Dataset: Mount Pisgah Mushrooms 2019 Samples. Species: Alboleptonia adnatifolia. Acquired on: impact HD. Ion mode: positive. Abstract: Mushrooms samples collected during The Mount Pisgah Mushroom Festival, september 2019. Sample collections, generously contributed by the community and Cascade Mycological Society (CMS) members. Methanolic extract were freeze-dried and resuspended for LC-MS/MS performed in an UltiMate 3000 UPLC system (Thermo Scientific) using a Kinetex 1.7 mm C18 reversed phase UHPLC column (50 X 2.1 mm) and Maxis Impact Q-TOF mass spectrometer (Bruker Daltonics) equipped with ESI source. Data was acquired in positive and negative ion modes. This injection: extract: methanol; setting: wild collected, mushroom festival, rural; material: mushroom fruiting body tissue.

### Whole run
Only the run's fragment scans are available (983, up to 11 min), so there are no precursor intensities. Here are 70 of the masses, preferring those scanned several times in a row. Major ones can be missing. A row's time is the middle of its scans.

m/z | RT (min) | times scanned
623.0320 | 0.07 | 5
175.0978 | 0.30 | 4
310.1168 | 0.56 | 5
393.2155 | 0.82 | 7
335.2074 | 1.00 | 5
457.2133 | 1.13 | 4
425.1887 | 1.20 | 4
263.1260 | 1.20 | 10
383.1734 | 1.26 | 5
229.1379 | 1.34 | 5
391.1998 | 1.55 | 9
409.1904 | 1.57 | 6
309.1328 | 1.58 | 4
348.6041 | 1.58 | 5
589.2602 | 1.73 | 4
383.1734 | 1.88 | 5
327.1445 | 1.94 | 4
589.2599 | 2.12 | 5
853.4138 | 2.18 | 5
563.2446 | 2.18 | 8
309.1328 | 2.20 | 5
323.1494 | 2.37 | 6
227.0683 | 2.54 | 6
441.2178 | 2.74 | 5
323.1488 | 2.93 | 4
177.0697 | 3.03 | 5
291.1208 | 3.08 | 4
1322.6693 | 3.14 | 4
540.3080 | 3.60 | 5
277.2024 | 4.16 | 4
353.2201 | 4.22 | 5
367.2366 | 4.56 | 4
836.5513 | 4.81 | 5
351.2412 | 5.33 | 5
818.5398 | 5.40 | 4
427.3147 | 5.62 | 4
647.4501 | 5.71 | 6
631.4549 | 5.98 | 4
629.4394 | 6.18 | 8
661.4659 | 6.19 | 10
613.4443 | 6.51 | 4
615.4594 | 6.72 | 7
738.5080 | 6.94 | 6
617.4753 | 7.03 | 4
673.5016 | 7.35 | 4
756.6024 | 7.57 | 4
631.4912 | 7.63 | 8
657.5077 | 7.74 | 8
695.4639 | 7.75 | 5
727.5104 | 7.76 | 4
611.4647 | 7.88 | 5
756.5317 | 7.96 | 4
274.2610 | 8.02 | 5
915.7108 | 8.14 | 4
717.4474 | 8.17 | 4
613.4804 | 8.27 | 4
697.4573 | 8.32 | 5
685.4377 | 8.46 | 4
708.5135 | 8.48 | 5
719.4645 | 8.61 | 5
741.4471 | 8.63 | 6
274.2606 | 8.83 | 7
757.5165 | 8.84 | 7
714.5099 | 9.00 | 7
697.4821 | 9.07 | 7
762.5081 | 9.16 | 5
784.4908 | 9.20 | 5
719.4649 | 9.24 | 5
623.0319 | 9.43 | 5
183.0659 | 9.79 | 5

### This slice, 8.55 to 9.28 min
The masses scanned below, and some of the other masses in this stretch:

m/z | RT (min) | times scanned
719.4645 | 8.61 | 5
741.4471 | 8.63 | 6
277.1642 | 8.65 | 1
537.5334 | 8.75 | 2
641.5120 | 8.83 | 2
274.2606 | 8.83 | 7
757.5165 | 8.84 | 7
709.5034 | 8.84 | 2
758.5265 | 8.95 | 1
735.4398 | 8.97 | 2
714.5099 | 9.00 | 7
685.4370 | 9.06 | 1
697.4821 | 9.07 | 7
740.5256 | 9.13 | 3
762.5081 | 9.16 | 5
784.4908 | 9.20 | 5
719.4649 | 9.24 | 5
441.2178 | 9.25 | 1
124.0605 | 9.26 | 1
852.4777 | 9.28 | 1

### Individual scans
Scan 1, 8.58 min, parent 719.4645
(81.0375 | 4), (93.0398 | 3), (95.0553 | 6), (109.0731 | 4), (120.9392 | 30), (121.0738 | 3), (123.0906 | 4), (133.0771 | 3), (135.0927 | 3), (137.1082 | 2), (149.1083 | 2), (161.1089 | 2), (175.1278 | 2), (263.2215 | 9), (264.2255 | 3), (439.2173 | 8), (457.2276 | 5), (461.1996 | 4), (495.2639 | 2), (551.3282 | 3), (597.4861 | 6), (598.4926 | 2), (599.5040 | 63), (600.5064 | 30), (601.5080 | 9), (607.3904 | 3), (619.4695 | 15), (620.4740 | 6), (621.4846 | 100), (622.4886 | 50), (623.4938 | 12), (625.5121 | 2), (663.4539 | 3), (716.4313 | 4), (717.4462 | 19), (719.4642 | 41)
A weak lead: PA 36:4, C39H69O8P, [M+Na]+. Confidence 0.50.
Annotated peaks: 263.2215 C14H31O4+; 597.4861 C37H66NaO4+; 599.5040 C37H68NaO4+; 621.4846 C39H66NaO4+ (loss of H3PO4); 719.4642 precursor

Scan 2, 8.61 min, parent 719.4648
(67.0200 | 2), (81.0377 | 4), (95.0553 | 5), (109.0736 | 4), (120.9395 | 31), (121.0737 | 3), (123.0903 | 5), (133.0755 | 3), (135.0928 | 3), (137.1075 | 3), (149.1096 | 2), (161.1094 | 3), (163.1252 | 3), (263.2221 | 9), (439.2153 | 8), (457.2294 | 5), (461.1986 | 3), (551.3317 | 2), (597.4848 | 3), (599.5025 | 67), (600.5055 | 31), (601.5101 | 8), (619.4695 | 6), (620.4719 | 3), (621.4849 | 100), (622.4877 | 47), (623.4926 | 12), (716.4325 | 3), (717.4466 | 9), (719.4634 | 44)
A weak lead: PA 36:4, C39H69O8P, [M+Na]+. Confidence 0.51.
Annotated peaks: 263.2221 C14H31O4+; 599.5025 C37H68NaO4+; 621.4849 C39H66NaO4+ (loss of H3PO4); 719.4634 precursor

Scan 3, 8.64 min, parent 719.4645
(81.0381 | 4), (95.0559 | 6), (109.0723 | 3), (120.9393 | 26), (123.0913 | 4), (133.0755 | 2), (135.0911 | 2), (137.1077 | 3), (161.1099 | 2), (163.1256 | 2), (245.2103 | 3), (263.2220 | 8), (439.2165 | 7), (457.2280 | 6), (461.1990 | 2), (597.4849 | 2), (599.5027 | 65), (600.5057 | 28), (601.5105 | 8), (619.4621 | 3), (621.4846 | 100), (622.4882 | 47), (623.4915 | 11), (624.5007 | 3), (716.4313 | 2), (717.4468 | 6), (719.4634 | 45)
A weak lead: PA 36:4, C39H69O8P, [M+Na]+. Confidence 0.51.
Annotated peaks: 263.2220 C14H31O4+; 599.5027 C37H68NaO4+; 621.4846 C39H66NaO4+ (loss of H3PO4); 719.4634 precursor

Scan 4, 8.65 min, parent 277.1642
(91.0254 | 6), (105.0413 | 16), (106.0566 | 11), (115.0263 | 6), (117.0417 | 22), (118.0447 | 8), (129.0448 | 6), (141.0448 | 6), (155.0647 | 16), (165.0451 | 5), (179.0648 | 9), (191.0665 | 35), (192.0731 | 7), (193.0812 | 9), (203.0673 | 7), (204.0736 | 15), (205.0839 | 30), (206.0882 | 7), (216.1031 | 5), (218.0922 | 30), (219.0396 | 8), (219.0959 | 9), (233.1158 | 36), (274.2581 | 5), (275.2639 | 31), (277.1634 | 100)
Small ions: 129.0448 C8H5N2+.

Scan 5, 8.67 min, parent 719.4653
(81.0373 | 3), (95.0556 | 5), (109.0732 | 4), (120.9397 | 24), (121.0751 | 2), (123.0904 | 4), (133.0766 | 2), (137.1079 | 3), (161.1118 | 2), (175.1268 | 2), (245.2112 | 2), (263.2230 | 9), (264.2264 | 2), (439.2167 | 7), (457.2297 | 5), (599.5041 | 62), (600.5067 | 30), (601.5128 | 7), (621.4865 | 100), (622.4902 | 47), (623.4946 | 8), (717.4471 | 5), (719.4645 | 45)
A weak lead: PA 36:4, C39H69O8P, [M+Na]+. Confidence 0.51.
Annotated peaks: 263.2230 C14H31O4+; 599.5041 C37H68NaO4+; 621.4865 C39H66NaO4+ (loss of H3PO4); 719.4645 precursor

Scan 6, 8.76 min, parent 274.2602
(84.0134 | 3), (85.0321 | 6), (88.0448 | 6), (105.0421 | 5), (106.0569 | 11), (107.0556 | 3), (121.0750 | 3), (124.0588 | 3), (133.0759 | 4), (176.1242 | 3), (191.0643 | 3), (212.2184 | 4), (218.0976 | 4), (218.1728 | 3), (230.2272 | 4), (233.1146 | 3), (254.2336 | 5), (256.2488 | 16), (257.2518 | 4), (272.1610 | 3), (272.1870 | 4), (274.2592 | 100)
Precursor loses H2O to 256.2488.

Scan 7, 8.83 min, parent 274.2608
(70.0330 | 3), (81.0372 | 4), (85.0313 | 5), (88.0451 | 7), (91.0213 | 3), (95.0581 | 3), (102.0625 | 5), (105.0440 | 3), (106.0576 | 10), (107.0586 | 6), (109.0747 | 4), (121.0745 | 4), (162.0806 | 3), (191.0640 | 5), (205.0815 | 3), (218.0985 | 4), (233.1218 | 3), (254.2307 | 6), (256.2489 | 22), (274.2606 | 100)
Precursor loses H2O to 256.2489.

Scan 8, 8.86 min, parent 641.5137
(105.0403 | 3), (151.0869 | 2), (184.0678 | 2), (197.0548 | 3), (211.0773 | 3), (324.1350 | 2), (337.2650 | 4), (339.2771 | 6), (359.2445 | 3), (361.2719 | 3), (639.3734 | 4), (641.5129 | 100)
Best ion formula, uncertain: C39H70NaO5+. This scan alone may not settle the call.

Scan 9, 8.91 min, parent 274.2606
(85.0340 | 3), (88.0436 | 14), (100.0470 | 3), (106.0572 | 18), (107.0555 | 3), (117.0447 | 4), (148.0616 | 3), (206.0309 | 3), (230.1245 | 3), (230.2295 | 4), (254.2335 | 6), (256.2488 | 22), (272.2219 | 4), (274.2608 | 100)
Precursor loses H2O to 256.2488.

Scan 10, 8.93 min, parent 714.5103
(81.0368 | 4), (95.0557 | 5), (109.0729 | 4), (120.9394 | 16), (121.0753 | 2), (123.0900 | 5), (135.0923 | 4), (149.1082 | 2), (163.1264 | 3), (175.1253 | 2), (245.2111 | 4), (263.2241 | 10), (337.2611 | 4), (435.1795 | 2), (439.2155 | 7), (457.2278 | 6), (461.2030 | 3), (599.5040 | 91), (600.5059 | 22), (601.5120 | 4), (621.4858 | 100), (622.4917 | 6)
Best ion formula, uncertain: C39H73NO8P+. Confidence 0.81. Class: Glycerophospholipids. This ion alone may not settle the call.
Annotated peaks: 263.2241 C17H29NO+•; 621.4858 C34H70O7P+ (loss of C5H3NO)

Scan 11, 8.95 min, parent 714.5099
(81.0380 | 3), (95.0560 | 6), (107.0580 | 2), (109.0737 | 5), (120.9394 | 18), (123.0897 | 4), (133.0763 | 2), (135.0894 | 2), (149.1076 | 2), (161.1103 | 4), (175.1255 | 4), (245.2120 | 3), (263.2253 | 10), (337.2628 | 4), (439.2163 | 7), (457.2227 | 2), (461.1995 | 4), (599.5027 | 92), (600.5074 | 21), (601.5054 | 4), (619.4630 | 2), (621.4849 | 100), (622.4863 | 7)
Best ion formula, uncertain: C39H73NO8P+. Confidence 0.81. Class: Glycerophospholipids. This ion alone may not settle the call.
Annotated peaks: 263.2253 C17H29NO+•; 621.4849 C34H70O7P+ (loss of C5H3NO)

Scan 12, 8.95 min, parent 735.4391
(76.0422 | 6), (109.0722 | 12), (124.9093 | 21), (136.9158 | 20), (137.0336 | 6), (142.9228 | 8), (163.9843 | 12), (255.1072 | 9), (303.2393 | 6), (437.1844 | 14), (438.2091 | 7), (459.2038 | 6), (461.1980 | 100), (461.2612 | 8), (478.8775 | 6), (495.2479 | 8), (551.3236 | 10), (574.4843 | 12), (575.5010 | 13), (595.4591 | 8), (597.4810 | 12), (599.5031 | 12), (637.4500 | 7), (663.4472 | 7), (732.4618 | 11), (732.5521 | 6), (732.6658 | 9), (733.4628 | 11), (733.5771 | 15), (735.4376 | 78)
Best ion formula, uncertain: C39H69KO8P+. This ion alone may not settle the call.

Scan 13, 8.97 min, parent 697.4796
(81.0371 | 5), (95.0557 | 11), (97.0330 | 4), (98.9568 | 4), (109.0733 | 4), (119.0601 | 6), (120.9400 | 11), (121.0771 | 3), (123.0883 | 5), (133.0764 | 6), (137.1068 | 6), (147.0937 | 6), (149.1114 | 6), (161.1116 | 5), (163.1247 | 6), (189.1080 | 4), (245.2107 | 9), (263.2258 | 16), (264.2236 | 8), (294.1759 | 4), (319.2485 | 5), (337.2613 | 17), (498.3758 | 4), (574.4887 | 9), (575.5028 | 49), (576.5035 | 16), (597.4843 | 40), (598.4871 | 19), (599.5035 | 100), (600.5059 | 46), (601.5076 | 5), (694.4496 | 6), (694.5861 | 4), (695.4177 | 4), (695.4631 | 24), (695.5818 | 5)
Ion C39H70O8P+, likely [M+H]+ of C39H69O8P; structure open.

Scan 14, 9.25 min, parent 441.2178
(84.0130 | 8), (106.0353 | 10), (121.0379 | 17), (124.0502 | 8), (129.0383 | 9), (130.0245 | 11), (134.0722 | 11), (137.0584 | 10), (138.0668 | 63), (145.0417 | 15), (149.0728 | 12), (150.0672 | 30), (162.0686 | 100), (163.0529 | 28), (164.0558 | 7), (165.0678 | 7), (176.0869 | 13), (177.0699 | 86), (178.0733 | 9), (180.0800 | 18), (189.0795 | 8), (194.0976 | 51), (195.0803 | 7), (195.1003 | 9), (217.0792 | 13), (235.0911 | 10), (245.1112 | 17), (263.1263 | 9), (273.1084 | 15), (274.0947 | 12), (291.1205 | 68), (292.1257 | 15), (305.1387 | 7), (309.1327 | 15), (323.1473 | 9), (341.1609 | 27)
Small ions: 124.0502 C5H6N3O+.

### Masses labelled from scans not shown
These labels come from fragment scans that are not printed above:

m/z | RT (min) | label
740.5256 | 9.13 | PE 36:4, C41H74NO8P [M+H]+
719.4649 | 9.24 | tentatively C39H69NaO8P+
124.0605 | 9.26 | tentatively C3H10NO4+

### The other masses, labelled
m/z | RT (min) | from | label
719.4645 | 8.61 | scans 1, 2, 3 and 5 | tentatively PA 36:4, C39H69O8P [M+Na]+
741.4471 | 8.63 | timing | probably [M+2Na-H]+ of the molecule that gives 719.4645 (tentatively PA 36:4)
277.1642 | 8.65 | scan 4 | unknown
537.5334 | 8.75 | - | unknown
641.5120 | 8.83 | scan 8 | tentatively C39H70NaO5+
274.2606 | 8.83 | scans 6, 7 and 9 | unknown
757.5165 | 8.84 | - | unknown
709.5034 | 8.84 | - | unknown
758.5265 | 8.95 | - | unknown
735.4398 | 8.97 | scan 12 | tentatively C39H69KO8P+
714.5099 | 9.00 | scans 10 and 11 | tentatively C39H73NO8P+
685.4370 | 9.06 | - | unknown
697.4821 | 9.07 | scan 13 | probably C39H69O8P [M+H]+
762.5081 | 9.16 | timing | probably [M+Na]+ of the molecule that gives 740.5256 (PE 36:4)
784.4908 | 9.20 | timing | probably [M+2Na-H]+ of the molecule that gives 740.5256 (PE 36:4)
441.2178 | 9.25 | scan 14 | unknown
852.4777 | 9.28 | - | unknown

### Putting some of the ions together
- At 8.61 min, 2 masses probably come from one molecule, tentatively PA 36:4 (C39H69O8P): 719.4645 [M+Na]+ and 741.4471 [M+2Na-H]+.
- At 9.13 min, 3 masses probably come from one molecule, PE 36:4 (C41H74NO8P): 740.5256 [M+H]+, 762.5081 [M+Na]+ and 784.4908 [M+2Na-H]+.